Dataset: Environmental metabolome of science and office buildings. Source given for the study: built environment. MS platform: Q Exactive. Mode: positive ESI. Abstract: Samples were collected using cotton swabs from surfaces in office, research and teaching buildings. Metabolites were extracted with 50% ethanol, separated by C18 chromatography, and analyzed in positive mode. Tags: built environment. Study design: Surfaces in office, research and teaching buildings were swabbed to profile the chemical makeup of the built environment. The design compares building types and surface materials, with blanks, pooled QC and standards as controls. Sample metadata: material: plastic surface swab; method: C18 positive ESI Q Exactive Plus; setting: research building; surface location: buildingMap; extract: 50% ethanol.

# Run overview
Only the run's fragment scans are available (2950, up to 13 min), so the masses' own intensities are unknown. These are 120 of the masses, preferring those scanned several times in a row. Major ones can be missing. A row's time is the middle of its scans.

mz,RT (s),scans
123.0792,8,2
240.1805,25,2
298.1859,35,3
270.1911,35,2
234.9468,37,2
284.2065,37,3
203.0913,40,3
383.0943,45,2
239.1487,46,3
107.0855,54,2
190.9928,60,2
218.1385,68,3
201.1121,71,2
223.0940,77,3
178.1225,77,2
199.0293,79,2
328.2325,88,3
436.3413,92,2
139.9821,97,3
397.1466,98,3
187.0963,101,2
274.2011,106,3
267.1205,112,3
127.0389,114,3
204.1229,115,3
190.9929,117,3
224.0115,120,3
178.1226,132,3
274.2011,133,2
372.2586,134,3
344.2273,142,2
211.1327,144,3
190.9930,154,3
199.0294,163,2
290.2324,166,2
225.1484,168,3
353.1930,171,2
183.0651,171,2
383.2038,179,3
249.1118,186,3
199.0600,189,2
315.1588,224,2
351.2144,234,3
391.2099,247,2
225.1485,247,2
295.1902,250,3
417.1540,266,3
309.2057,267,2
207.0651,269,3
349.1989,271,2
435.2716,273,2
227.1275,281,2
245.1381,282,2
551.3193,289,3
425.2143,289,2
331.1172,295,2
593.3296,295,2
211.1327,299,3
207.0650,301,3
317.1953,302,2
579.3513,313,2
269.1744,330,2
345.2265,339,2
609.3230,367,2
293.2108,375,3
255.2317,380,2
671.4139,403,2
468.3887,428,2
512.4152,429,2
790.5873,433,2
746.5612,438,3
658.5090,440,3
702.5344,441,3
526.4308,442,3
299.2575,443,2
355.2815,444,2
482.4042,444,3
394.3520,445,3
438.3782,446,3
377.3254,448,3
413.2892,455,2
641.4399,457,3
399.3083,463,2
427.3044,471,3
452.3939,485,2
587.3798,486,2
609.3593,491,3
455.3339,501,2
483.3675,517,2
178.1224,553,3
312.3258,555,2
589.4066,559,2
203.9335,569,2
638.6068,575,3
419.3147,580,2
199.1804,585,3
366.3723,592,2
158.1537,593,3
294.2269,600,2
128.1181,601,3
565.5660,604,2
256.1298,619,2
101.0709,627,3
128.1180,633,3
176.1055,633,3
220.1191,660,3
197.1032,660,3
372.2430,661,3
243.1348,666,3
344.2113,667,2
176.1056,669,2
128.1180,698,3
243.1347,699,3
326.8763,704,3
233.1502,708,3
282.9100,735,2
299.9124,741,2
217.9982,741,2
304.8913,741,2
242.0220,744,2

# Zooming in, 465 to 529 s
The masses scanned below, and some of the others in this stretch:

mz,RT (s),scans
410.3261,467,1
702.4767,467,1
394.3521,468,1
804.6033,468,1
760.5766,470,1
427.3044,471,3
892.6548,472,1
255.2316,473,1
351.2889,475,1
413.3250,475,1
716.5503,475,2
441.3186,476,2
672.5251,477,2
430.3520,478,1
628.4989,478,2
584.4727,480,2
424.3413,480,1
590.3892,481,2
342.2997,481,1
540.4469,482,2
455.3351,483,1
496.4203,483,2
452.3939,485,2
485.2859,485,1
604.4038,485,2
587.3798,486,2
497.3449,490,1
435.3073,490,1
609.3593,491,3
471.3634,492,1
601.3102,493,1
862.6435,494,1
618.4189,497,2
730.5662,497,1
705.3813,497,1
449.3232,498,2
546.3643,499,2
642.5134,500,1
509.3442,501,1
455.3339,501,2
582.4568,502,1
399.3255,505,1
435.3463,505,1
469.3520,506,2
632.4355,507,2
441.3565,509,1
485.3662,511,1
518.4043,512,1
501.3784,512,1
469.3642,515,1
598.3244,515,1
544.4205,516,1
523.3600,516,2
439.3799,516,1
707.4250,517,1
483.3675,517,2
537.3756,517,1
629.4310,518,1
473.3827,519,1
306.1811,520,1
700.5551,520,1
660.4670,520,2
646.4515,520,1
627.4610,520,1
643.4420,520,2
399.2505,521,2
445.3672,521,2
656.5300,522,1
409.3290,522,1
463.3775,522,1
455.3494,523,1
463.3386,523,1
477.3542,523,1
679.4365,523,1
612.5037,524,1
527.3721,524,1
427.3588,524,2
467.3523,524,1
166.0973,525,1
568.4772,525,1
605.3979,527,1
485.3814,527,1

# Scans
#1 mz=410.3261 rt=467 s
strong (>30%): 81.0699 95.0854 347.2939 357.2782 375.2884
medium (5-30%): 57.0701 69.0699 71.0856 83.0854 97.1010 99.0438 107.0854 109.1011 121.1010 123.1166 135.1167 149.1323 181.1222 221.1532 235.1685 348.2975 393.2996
Likely formula C24H40O4 ([M+NH4]+, ion C24H44NO4+).
Annotated peaks:
57.0701: C4H9+
69.0699: C5H9+
71.0856: C5H11+
81.0699: C6H9+
83.0854: C6H11+
95.0854: C7H11+
97.1010: C7H13+
99.0438: C5H7O2+
107.0854: C8H11+
109.1011: C8H13+
121.1010: C9H13+
123.1166: C9H15+
135.1167: C10H15+
149.1323: C11H17+
181.1222: C11H17O2+
221.1532: C14H21O2+ (C10H23NO2 lost)
235.1685: C15H23O2+ (C9H21NO2 lost)
347.2939: C23H39O2+ (CH5NO2 lost)
357.2782: C24H37O2+ (2 H2O + NH3 lost)
375.2884: C24H39O3+ (H2O + NH3 lost)
393.2996: C24H41O4+ (NH3 lost)

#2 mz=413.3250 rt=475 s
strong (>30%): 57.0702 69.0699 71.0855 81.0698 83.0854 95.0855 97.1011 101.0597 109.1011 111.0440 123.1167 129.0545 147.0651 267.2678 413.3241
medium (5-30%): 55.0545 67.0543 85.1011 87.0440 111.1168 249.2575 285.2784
Ion C24H45O5+; neutral C24H44O5, RDBE 3; structure open.
Annotated peaks:
55.0545: C4H7+
57.0702: C4H9+
67.0543: C5H7+
69.0699: C5H9+
71.0855: C5H11+
81.0698: C6H9+
83.0854: C6H11+
85.1011: C6H13+
87.0440: C4H7O2+
95.0855: C7H11+
97.1011: C7H13+
101.0597: C5H9O2+
109.1011: C8H13+
111.0440: C6H7O2+
111.1168: C8H15+
123.1167: C9H15+
129.0545: C6H9O3+
147.0651: C6H11O4+
249.2575: C18H33+ (C6H12O5 lost)
267.2678: C18H35O+ (C6H10O4 lost)
285.2784: C18H37O2+ (C6H8O3 lost)
413.3241: C24H45O5+ precursor

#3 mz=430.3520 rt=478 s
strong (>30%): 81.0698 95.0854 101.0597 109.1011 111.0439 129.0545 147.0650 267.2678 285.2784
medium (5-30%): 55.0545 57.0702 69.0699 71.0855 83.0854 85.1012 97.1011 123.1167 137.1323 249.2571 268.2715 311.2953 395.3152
Likely formula C24H44O5 ([M+NH4]+, ion C24H48NO5+).
Annotated peaks:
55.0545: C4H7+
57.0702: C4H9+
69.0699: C5H9+
71.0855: C5H11+
81.0698: C6H9+
83.0854: C6H11+
85.1012: C6H13+
95.0854: C7H11+
97.1011: C7H13+
101.0597: C5H9O2+
109.1011: C8H13+
111.0439: C6H7O2+
123.1167: C9H15+
129.0545: C6H9O3+
137.1323: C10H17+
147.0650: C6H11O4+
249.2571: C18H33+ (C6H15NO5 lost)
267.2678: C18H35O+ (C6H13NO4 lost)
285.2784: C18H37O2+ (C6H11NO3 lost)
395.3152: C24H43O4+ (H2O + NH3 lost)

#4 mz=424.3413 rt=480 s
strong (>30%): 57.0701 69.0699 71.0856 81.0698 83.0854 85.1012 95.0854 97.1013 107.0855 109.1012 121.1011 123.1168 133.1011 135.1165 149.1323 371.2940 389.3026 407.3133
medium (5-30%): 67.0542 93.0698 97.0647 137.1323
Composition C25H46NO4+; not identified further.
Annotated peaks:
57.0701: C4H9+
67.0542: C5H7+
69.0699: C5H9+
71.0856: C5H11+
81.0698: C6H9+
83.0854: C6H11+
85.1012: C6H13+
93.0698: C7H9+
95.0854: C7H11+
97.0647: C6H9O+
97.1013: C7H13+
107.0855: C8H11+
109.1012: C8H13+
121.1011: C9H13+
123.1168: C9H15+
133.1011: C10H13+
135.1165: C10H15+
137.1323: C10H17+
149.1323: C11H17+
371.2940: C25H39O2+ (2 H2O + NH3 lost)

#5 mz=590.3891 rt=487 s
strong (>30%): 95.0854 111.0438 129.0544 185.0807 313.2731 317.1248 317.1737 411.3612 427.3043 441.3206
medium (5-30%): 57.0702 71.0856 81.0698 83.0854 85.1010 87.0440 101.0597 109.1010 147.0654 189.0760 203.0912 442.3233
Composition C30H56NO10+; not identified further. Class: Glycerolipids.
Annotated peaks:
57.0702: C4H9+
71.0856: C5H11+
81.0698: C6H9+
83.0854: C6H11+
85.1010: C6H13+
87.0440: C4H7O2+
95.0854: C7H11+
101.0597: C5H9O2+
109.1010: C8H13+
111.0438: C6H7O2+
129.0544: C6H9O3+
147.0654: C6H11O4+
185.0807: C9H13O4+
189.0760: C8H13O5+
203.0912: C9H15O5+
313.2731: C19H37O3+
317.1248: C17H19NO5+•
317.1737: C19H25O4+
411.3612: C29H47O+
427.3043: C24H43O6+ (C6H13NO4 lost)
441.3206: C25H45O6+ (C5H11NO4 lost)

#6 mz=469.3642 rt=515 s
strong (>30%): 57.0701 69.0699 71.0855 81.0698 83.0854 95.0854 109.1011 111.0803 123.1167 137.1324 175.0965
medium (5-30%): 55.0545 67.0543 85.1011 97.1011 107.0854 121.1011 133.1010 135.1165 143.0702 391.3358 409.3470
By mass alone: 143.0702 C7H11O3+, 137.1324 C10H17+, 135.1165 C10H15+, 133.1010 C10H13+, 123.1167 C9H15+, 121.1011 C9H13+, 111.0803 C7H11O+, 109.1011 C8H13+, 107.0854 C8H11+, 97.1011 C7H13+, 95.0854 C7H11+, 85.1011 C6H13+, 83.0854 C6H11+, 81.0698 C6H9+, 71.0855 C5H11+, 69.0699 C5H9+, 67.0543 C5H7+, 57.0701 C4H9+, 55.0545 C4H7+. Candidate ion formulas, none certain: C26H49N2O5+, score 0.26.

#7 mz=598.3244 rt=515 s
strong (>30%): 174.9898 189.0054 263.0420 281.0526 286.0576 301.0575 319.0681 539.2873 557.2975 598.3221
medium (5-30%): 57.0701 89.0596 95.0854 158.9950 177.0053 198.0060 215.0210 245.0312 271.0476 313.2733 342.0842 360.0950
By mass alone: 95.0854 C7H11+, 89.0596 C4H9O2+, 57.0701 C4H9+. Possible markers: 89.0596 (polyethylene glycol unit).

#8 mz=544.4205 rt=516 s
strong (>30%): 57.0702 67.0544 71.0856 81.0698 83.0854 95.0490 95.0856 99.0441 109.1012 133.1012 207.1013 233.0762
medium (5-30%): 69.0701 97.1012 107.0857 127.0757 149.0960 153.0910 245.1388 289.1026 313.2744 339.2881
Tentative composition C30H58NO7+.
Annotated peaks:
57.0702: C4H9+
67.0544: C5H7+
69.0701: C5H9+
71.0856: C5H11+
81.0698: C6H9+
83.0854: C6H11+
95.0490: C6H7O+
95.0856: C7H11+
97.1012: C7H13+
99.0441: C5H7O2+
107.0857: C8H11+
109.1012: C8H13+
127.0757: C7H11O2+
133.1012: C10H13+
149.0960: C10H13O+
153.0910: C9H13O2+
207.1013: C12H15O3+
245.1388: C12H21O5+
313.2744: C19H37O3+
339.2881: C21H39O3+

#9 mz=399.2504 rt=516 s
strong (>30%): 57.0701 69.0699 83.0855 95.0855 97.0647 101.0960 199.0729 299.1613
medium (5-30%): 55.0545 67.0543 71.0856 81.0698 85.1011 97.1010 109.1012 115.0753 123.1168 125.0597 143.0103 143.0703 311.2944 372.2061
[M+H]+ of C18H39O7P; best candidate, uncertain: Tri(butoxyethyl)phosphate, CCCCOCCOP(=O)(OCCOCCCC)OCCOCCCC. This scan alone may not settle the call.
Annotated peaks:
55.0545: C4H7+
57.0701: C4H9+
67.0543: C5H7+
69.0699: C5H9+
71.0856: C5H11+
81.0698: C6H9+
83.0855: C6H11+
85.1011: C6H13+
95.0855: C7H11+
97.0647: C6H9O+
97.1010: C7H13+
101.0960: C6H13O+
109.1012: C8H13+
115.0753: C6H11O2+
123.1168: C9H15+
125.0597: C7H9O2+
143.0103: C2H8O5P+
143.0703: C7H11O3+
199.0729: C6H16O5P+
299.1613: C12H28O6P+ (C6H12O lost)
Ranked candidates for C18H39O7P [M+H]+:
Tri(butoxyethyl)phosphate, CCCCOCCOP(=O)(OCCOCCCC)OCCOCCCC: 62%
tris[2-(2-methylpropoxy)ethyl] phosphate, CC(C)COCCOP(=O)(OCCOCC(C)C)OCCOCC(C)C: 3%
tris(2-butan-2-yloxyethyl) phosphate, CCC(C)OCCOP(=O)(OCCOC(C)CC)OCCOC(C)CC: 3%
other: 32%

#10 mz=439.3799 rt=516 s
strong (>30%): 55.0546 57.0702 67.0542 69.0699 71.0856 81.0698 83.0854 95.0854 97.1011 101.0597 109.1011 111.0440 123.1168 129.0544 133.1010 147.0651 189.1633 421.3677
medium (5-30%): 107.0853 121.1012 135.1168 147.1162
By mass alone: 147.1162 C11H15+, 147.0651 C6H11O4+, 135.1168 C10H15+, 133.1010 C10H13+, 129.0544 C6H9O3+, 123.1168 C9H15+, 121.1012 C9H13+, 111.0440 C6H7O2+, 109.1011 C8H13+, 107.0853 C8H11+, 101.0597 C5H9O2+, 97.1011 C7H13+, 95.0854 C7H11+, 83.0854 C6H11+, 81.0698 C6H9+, 71.0856 C5H11+, 69.0699 C5H9+, 67.0542 C5H7+, 57.0702 C4H9+, 55.0546 C4H7+.

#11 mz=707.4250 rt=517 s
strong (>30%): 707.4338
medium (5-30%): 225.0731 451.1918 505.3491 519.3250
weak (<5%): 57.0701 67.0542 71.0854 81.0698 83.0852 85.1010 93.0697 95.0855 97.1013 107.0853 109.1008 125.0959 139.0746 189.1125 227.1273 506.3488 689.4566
By mass alone: 109.1008 C8H13+, 107.0853 C8H11+, 97.1013 C7H13+, 95.0855 C7H11+, 93.0697 C7H9+, 85.1010 C6H13+, 83.0852 C6H11+, 81.0698 C6H9+, 71.0854 C5H11+, 67.0542 C5H7+, 57.0701 C4H9+.

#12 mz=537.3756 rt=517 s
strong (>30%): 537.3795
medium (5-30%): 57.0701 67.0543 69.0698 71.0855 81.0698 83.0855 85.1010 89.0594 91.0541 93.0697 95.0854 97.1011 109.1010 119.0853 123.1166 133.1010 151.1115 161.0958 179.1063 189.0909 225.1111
By mass alone: 151.1115 C10H15O+, 133.1010 C10H13+, 123.1166 C9H15+, 119.0853 C9H11+, 109.1010 C8H13+, 97.1011 C7H13+, 95.0854 C7H11+, 93.0697 C7H9+, 91.0541 C7H7+, 89.0594 C4H9O2+, 85.1010 C6H13+, 83.0855 C6H11+, 81.0698 C6H9+, 71.0855 C5H11+, 69.0698 C5H9+, 67.0543 C5H7+, 57.0701 C4H9+. Possible markers: 91.0541 (benzyl or tropylium), 89.0594 (polyethylene glycol unit).

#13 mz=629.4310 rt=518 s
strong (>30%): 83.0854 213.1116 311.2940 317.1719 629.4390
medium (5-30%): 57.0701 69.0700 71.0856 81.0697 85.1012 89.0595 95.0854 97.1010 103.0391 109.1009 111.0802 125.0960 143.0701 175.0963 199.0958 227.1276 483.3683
By mass alone: 143.0701 C7H11O3+, 111.0802 C7H11O+, 109.1009 C8H13+, 103.0391 C4H7O3+, 97.1010 C7H13+, 95.0854 C7H11+, 89.0595 C4H9O2+, 85.1012 C6H13+, 83.0854 C6H11+, 81.0697 C6H9+, 71.0856 C5H11+, 69.0700 C5H9+, 57.0701 C4H9+. Possible markers: 89.0595 (polyethylene glycol unit). Candidate ion formulas, none certain: C31H67O8P2+, score 0.26.

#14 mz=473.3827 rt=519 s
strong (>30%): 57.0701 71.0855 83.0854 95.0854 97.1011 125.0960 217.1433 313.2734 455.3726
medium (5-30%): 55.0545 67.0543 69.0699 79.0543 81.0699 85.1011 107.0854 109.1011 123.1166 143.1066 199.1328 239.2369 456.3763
Tentative composition C27H53O6+.
Annotated peaks:
55.0545: C4H7+
57.0701: C4H9+
67.0543: C5H7+
69.0699: C5H9+
71.0855: C5H11+
79.0543: C6H7+
81.0699: C6H9+
83.0854: C6H11+
85.1011: C6H13+
95.0854: C7H11+
97.1011: C7H13+
107.0854: C8H11+
109.1011: C8H13+
123.1166: C9H15+
143.1066: C8H15O2+
199.1328: C11H19O3+
217.1433: C11H21O4+
239.2369: C16H31O+
313.2734: C19H37O3+ (C8H16O3 lost)
455.3726: C27H51O5+ (H2O lost)

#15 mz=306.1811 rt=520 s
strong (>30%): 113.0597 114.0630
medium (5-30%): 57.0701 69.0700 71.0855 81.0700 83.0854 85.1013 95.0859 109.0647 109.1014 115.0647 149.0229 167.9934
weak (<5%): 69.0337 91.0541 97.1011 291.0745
By mass alone: 113.0597 C6H9O2+, 109.1014 C8H13+, 109.0647 C7H9O+, 95.0859 C7H11+, 85.1013 C6H13+, 83.0854 C6H11+, 81.0700 C6H9+, 71.0855 C5H11+, 69.0700 C5H9+, 57.0701 C4H9+.

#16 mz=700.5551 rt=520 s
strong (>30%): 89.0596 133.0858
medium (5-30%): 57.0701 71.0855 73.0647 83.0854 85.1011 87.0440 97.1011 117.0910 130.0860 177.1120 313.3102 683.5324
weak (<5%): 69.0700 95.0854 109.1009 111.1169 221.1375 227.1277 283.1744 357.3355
Tentatively CCCCCCCCCCCCCCCCOCCOCCOCCOCCOCCOCCOCCOCCOCCOCCO or a related isomer (C36H74O11, [M+NH4]+). Class: Organooxygen compounds.
Annotated peaks:
57.0701: C4H9+
69.0700: C5H9+
71.0855: C5H11+
73.0647: C4H9O+
83.0854: C6H11+
85.1011: C6H13+
87.0440: C4H7O2+
89.0596: C4H9O2+
95.0854: C7H11+
97.1011: C7H13+
111.1169: C8H15+
117.0910: C6H13O2+
133.0858: C6H13O3+
177.1120: C8H17O4+
227.1277: C12H19O4+
313.3102: C20H41O2+
Ranked candidates for C36H74O11 [M+NH4]+:
CCCCCCCCCCCCCCCCOCCOCCOCCOCCOCCOCCOCCOCCOCCOCCO: 40%
other: 60%

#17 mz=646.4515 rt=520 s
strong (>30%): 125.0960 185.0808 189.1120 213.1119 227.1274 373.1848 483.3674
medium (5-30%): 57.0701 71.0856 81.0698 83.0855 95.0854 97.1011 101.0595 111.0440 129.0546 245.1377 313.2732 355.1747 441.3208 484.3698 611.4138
Tentative composition C34H64NO10+.
Annotated peaks:
57.0701: C4H9+
71.0856: C5H11+
81.0698: C6H9+
83.0855: C6H11+
95.0854: C7H11+
97.1011: C7H13+
101.0595: C5H9O2+
111.0440: C6H7O2+
129.0546: C6H9O3+
185.0808: C9H13O4+
189.1120: C9H17O4+
213.1119: C11H17O4+
227.1274: C12H19O4+
245.1377: C12H21O5+
313.2732: C19H37O3+
355.1747: C18H27O7+
373.1848: C18H29O8+
441.3208: C25H45O6+
483.3674: C28H51O6+ (C6H13NO4 lost)
611.4138: C34H59O9+ (H2O + NH3 lost)

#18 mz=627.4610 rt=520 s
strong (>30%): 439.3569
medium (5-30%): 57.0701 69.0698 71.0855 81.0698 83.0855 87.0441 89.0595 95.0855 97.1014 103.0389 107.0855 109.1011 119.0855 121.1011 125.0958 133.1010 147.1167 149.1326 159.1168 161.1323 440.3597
Likely formula C39H62O6 ([M+H]+, ion C39H63O6+). This scan alone may not settle the call.
Annotated peaks:
57.0701: C4H9+
69.0698: C5H9+
71.0855: C5H11+
81.0698: C6H9+
83.0855: C6H11+
87.0441: C4H7O2+
95.0855: C7H11+
97.1014: C7H13+
103.0389: C4H7O3+
107.0855: C8H11+
109.1011: C8H13+
119.0855: C9H11+
121.1011: C9H13+
133.1010: C10H13+
147.1167: C11H15+
149.1326: C11H17+
159.1168: C12H15+
161.1323: C12H17+
439.3569: C30H47O2+ (C9H16O4 lost)
Ranked candidates for C39H62O6 [M+H]+:
C=C(C)C1CCC2(C(=O)OCC)CCC3(C)C(CCC4C5(C)CCC(OC(=O)CC(C)(C)CC(=O)O)C(C)(C)C5CCC43C)C12: 6%
C=C(C)C1CCC2(C(=O)OCCC)CCC3(C)C(CCC4C5(C)CCC(OC(=O)CC(C)(C)C(=O)O)C(C)(C)C5CCC43C)C12: 5%
CC1(C)CCC2(C(=O)O)CCC3(C)C(=CCC4C5(C)CCC(OC(=O)CCCCCCCC(=O)O)C(C)(C)C5CCC43C)C2C1 (in silico): 3%
other: 86%

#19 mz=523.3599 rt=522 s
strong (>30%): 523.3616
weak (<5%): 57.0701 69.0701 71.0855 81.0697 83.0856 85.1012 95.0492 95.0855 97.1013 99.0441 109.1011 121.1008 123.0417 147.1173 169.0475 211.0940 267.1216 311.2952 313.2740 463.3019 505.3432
Tentative composition C28H52NaO7+.
Annotated peaks:
57.0701: C4H9+
69.0701: C5H9+
71.0855: C5H11+
81.0697: C6H9+
83.0856: C6H11+
85.1012: C6H13+
95.0492: C6H7O+
95.0855: C7H11+
97.1013: C7H13+
99.0441: C5H7O2+
109.1011: C8H13+
121.1008: C9H13+
123.0417: C5H8NaO2+
147.1173: C11H15+
169.0475: C6H10NaO4+
211.0940: C9H16NaO4+
267.1216: C14H19O5+
311.2952: C20H39O2+
313.2740: C19H37O3+
463.3019: C25H44NaO6+ (C3H8O lost)
523.3616: C28H52NaO7+ precursor

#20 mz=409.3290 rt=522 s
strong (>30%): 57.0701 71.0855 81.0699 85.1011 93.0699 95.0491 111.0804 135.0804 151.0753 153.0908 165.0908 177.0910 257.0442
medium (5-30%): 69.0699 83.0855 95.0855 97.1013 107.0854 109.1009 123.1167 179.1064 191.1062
By mass alone: 151.0753 C9H11O2+, 135.0804 C9H11O+, 123.1167 C9H15+, 111.0804 C7H11O+, 109.1009 C8H13+, 107.0854 C8H11+, 97.1013 C7H13+, 95.0855 C7H11+, 95.0491 C6H7O+, 93.0699 C7H9+, 85.1011 C6H13+, 83.0855 C6H11+, 81.0699 C6H9+, 71.0855 C5H11+, 69.0699 C5H9+, 57.0701 C4H9+.

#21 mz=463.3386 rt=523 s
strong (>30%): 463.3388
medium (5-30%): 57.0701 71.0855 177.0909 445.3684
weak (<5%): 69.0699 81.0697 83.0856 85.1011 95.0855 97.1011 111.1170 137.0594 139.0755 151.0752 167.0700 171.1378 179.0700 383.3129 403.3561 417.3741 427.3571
Tentative composition C26H48NaO5+. This ion alone may not settle the call.
Annotated peaks:
57.0701: C4H9+
69.0699: C5H9+
71.0855: C5H11+
81.0697: C6H9+
83.0856: C6H11+
85.1011: C6H13+
95.0855: C7H11+
97.1011: C7H13+
111.1170: C8H15+
137.0594: C8H9O2+
139.0755: C8H11O2+
151.0752: C9H11O2+
167.0700: C9H11O3+
171.1378: C10H19O2+
177.0909: C11H13O2+
179.0700: C10H11O3+
383.3129: C21H44NaO4+ (C5H4O lost)
463.3388: C26H48NaO5+ precursor

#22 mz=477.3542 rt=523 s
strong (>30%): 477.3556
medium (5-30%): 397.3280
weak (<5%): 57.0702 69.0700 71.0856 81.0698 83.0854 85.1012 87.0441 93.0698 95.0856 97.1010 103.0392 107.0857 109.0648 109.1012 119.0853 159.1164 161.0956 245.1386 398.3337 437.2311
Tentative composition C27H50NaO5+. This ion alone may not settle the call.
Annotated peaks:
57.0702: C4H9+
69.0700: C5H9+
71.0856: C5H11+
81.0698: C6H9+
83.0854: C6H11+
85.1012: C6H13+
87.0441: C4H7O2+
93.0698: C7H9+
95.0856: C7H11+
97.1010: C7H13+
103.0392: C4H7O3+
107.0857: C8H11+
109.0648: C7H9O+
109.1012: C8H13+
119.0853: C9H11+
159.1164: C12H15+
161.0956: C11H13O+
245.1386: C12H21O5+
397.3280: C22H46NaO4+ (C5H4O lost)
477.3556: C27H50NaO5+ precursor

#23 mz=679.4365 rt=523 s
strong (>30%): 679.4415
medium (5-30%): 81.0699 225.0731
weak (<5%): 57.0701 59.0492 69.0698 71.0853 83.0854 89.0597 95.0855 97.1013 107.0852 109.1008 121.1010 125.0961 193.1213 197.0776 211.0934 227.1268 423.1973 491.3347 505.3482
Tentative composition C36H64NaO10+.
Annotated peaks:
57.0701: C4H9+
59.0492: C3H7O+
69.0698: C5H9+
71.0853: C5H11+
81.0699: C6H9+
83.0854: C6H11+
95.0855: C7H11+
97.1013: C7H13+
107.0852: C8H11+
109.1008: C8H13+
121.1010: C9H13+
193.1213: C12H17O2+
197.0776: C8H14NaO4+
211.0934: C9H16NaO4+
225.0731: C9H14NaO5+
227.1268: C12H19O4+
423.1973: C20H32NaO8+
505.3482: C28H50NaO6+ (C8H14O4 lost)
679.4415: C36H64NaO10+ precursor

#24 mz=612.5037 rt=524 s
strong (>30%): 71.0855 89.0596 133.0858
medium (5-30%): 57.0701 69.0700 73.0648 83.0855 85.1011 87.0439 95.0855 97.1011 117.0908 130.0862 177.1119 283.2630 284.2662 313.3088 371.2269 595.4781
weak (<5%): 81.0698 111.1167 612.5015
Tentatively CCCCCCCCCCCCCCCCOCCOCCOCCOCCOCCOCCOCCOCCO or a related isomer (C32H66O9, [M+NH4]+). Class: Organooxygen compounds.
Annotated peaks:
57.0701: C4H9+
69.0700: C5H9+
71.0855: C5H11+
73.0648: C4H9O+
81.0698: C6H9+
83.0855: C6H11+
85.1011: C6H13+
87.0439: C4H7O2+
95.0855: C7H11+
97.1011: C7H13+
111.1167: C8H15+
117.0908: C6H13O2+
283.2630: C18H35O2+
313.3088: C20H41O2+
371.2269: C16H35O9+
595.4781: C32H67O9+ (NH3 lost)
612.5015: C32H70NO9+ precursor

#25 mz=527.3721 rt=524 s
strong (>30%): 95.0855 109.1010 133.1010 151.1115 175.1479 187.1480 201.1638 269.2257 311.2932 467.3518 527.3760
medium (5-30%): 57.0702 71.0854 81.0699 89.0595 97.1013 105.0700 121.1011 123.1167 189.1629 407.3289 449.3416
Composition C33H51O5+; not identified further. Class: Prenol lipids. This scan alone may not settle the call.
Annotated peaks:
57.0702: C4H9+
71.0854: C5H11+
81.0699: C6H9+
95.0855: C7H11+
97.1013: C7H13+
105.0700: C8H9+
109.1010: C8H13+
121.1011: C9H13+
123.1167: C9H15+
133.1010: C10H13+
151.1115: C10H15O+
175.1479: C13H19+
187.1480: C14H19+
189.1629: C14H21+
201.1638: C15H21+
269.2257: C20H29+
311.2932: C20H39O2+
449.3416: C31H45O2+ (C2H6O3 lost)
467.3518: C31H47O3+ (C2H4O2 lost)
527.3760: C33H51O5+ precursor

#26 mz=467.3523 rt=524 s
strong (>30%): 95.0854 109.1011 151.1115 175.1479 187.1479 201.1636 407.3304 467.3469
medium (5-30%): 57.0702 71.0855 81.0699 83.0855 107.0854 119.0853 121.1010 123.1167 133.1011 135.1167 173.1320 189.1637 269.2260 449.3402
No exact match. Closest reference: Katonic acid methyl ester, COC(=O)C1(C)CCC2(C)CCC3(C)C(=CCC4C5(C)CCC(O)C(C)(C)C5CCC43C)C2C1 ([M+H-H2O]+ 453.3727), shifted by +13.9793 (+O -H2). Ion formula C31H47O3+. The scaffold is a hypothesis.
Annotated peaks:
57.0702: C4H9+
81.0699: C6H9+
83.0855: C6H11+
95.0854: C7H11+
107.0854: C8H11+
109.1011: C8H13+
119.0853: C9H11+
121.1010: C9H13+
123.1167: C9H15+
133.1011: C10H13+
135.1167: C10H15+
151.1115: C10H15O+
173.1320: C13H17+
175.1479: C13H19+
187.1479: C14H19+
189.1637: C14H21+
201.1636: C15H21+
407.3304: C29H43O+ (C2H4O2 lost)
467.3469: C31H47O3+ precursor

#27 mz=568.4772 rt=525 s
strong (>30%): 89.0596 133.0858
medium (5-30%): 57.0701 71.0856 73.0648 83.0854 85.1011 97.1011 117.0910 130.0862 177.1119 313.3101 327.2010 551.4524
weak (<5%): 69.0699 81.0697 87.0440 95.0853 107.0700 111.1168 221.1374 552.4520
Tentatively CCCCCCCCCCCCCCCCOCCOCCOCCOCCOCCOCCOCCO or a related isomer (C30H62O8, [M+NH4]+). Class: Organooxygen compounds.
Annotated peaks:
57.0701: C4H9+
69.0699: C5H9+
71.0856: C5H11+
73.0648: C4H9O+
83.0854: C6H11+
85.1011: C6H13+
97.1011: C7H13+
117.0910: C6H13O2+
327.2010: C14H31O8+
551.4524: C30H63O8+ (NH3 lost)

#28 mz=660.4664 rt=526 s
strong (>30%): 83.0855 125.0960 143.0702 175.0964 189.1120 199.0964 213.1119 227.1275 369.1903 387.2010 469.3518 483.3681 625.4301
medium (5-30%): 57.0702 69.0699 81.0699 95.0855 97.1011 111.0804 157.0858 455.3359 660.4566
Tentative composition C35H66NO10+.
Annotated peaks:
57.0702: C4H9+
69.0699: C5H9+
81.0699: C6H9+
83.0855: C6H11+
95.0855: C7H11+
97.1011: C7H13+
111.0804: C7H11O+
143.0702: C7H11O3+
157.0858: C8H13O3+
175.0964: C8H15O4+
189.1120: C9H17O4+
199.0964: C10H15O4+
213.1119: C11H17O4+
227.1275: C12H19O4+
387.2010: C19H31O8+
455.3359: C26H47O6+
469.3518: C27H49O6+ (C8H17NO4 lost)
483.3681: C28H51O6+ (C7H15NO4 lost)
625.4301: C35H61O9+ (H2O + NH3 lost)

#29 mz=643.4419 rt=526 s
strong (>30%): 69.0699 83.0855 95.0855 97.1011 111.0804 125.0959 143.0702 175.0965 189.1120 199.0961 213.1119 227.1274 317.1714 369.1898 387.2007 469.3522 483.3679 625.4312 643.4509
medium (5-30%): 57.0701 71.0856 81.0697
Precursor loses H2O to 625.4312. Candidate ion formulas, none certain: C35H63O10+, score 0.77; C36H59N4O6+, score 0.23. Top candidate: [M+H]+ of C35H62O10. If C35H63O10+: fragments: 625.4312 C35H61O9+, 483.3679 C28H51O6+, 469.3522 C27H49O6+, 387.2007 C19H31O8+, 369.1898 C19H29O7+, 227.1274 C12H19O4+, 213.1119 C11H17O4+, 199.0961 C10H15O4+, 189.1120 C9H17O4+, 175.0965 C8H15O4+, 143.0702 C7H11O3+, 111.0804 C7H11O+, 97.1011 C7H13+, 95.0855 C7H11+, 83.0855 C6H11+, 81.0697 C6H9+, 71.0856 C5H11+, 69.0699 C5H9+, 57.0701 C4H9+.

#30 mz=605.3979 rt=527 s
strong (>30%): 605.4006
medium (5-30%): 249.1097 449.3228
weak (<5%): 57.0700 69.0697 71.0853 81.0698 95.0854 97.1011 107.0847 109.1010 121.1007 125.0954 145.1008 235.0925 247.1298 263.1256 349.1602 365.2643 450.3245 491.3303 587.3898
By mass alone: 121.1007 C9H13+, 109.1010 C8H13+, 95.0854 C7H11+, 81.0698 C6H9+, 71.0853 C5H11+, 69.0697 C5H9+, 57.0700 C4H9+.

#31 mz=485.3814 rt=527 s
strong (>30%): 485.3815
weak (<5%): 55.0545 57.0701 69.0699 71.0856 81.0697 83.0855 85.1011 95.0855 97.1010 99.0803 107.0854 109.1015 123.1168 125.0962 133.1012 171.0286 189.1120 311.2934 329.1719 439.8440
Likely formula C26H54O6 ([M+Na]+, ion C26H54NaO6+). Class: Organooxygen compounds. This ion alone may not settle the call.
Annotated peaks:
55.0545: C4H7+
57.0701: C4H9+
69.0699: C5H9+
71.0856: C5H11+
81.0697: C6H9+
83.0855: C6H11+
85.1011: C6H13+
95.0855: C7H11+
97.1010: C7H13+
99.0803: C6H11O+
107.0854: C8H11+
109.1015: C8H13+
123.1168: C9H15+
133.1012: C10H13+
189.1120: C9H17O4+
311.2934: C20H39O2+
485.3815: C26H54NaO6+ precursor

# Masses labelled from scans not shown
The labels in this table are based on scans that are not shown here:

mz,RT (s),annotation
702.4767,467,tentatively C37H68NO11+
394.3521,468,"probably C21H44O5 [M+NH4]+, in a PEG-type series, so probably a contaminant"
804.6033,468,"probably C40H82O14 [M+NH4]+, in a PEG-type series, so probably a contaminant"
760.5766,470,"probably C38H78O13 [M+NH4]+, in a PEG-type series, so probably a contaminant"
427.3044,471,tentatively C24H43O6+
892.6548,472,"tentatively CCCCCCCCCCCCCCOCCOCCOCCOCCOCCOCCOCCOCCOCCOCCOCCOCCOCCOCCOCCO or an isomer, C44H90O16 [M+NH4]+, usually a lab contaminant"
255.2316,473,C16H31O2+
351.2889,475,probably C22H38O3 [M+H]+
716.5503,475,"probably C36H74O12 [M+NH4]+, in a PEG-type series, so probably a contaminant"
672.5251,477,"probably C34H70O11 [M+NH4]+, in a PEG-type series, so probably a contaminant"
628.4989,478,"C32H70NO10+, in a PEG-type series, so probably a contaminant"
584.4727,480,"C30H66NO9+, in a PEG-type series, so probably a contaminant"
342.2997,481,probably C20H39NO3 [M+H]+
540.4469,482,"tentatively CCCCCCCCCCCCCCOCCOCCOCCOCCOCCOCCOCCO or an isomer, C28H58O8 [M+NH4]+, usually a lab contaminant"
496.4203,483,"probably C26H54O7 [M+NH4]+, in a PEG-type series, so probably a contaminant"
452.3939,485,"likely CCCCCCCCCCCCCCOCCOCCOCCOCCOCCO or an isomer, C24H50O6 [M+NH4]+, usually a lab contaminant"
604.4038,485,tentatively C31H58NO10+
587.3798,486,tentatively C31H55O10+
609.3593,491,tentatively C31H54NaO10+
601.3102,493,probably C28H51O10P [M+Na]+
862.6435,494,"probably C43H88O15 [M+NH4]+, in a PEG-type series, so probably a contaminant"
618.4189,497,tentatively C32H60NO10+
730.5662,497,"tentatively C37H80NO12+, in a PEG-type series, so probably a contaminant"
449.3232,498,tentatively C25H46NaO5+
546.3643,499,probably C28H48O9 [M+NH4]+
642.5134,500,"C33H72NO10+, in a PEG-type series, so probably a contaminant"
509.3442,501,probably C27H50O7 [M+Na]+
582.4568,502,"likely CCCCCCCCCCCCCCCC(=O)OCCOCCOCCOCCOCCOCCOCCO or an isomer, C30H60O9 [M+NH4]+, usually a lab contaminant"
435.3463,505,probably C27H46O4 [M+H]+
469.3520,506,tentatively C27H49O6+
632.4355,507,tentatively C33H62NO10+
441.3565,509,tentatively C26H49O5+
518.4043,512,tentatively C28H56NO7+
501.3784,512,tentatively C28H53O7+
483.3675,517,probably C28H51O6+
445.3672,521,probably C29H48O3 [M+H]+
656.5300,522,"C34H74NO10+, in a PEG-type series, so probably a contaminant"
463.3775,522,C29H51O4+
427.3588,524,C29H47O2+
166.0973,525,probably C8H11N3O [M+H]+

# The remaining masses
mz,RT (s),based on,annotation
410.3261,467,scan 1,probably C24H40O4 [M+NH4]+
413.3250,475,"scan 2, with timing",probably [M+H]+ of the molecule that gives 430.3520 (C24H44O5)
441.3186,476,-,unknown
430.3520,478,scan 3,probably C24H44O5 [M+NH4]+
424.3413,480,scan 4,C25H46NO4+
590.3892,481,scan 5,C30H56NO10+
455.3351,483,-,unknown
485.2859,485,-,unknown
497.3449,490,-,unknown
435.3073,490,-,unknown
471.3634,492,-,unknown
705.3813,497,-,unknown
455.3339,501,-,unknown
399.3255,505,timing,probably [M+H-2H2O]+ of the molecule that gives 435.3463 (C27H46O4)
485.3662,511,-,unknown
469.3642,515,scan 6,unknown
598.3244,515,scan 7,unknown
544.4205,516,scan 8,tentatively C30H58NO7+
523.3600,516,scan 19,tentatively C28H52NaO7+
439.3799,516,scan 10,unknown
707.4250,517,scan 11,unknown
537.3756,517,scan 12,unknown
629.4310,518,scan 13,unknown
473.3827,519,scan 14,tentatively C27H53O6+
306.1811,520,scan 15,unknown
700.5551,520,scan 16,"tentatively CCCCCCCCCCCCCCCCOCCOCCOCCOCCOCCOCCOCCOCCOCCOCCO or an isomer, C36H74O11 [M+NH4]+, usually a lab contaminant"
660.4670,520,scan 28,tentatively C35H66NO10+
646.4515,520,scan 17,tentatively C34H64NO10+
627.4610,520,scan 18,probably C39H62O6 [M+H]+
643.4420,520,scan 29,unknown
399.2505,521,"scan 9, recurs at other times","tentatively Tri(butoxyethyl)phosphate, C18H39O7P [M+H]+, usually a lab contaminant (perhaps background, or a peak's tail)"
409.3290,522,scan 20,unknown
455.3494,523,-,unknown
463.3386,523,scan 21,tentatively C26H48NaO5+
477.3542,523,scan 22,tentatively C27H50NaO5+
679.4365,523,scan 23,tentatively C36H64NaO10+
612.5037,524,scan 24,"tentatively CCCCCCCCCCCCCCCCOCCOCCOCCOCCOCCOCCOCCOCCO or an isomer, C32H66O9 [M+NH4]+, usually a lab contaminant"
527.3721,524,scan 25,probably C33H51O5+
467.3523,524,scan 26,C31H47O3+
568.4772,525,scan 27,"tentatively CCCCCCCCCCCCCCCCOCCOCCOCCOCCOCCOCCOCCO or an isomer, C30H62O8 [M+NH4]+, usually a lab contaminant"
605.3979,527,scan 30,unknown
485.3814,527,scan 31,probably C26H54O6 [M+Na]+

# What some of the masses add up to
- At 478 s, 2 masses probably come from one molecule, C24H44O5: 430.3520 [M+NH4]+ and 413.3250 [M+H]+.
- At 505 s, 2 masses probably come from one molecule, C27H46O4: 435.3463 [M+H]+ and 399.3255 [M+H-2H2O]+.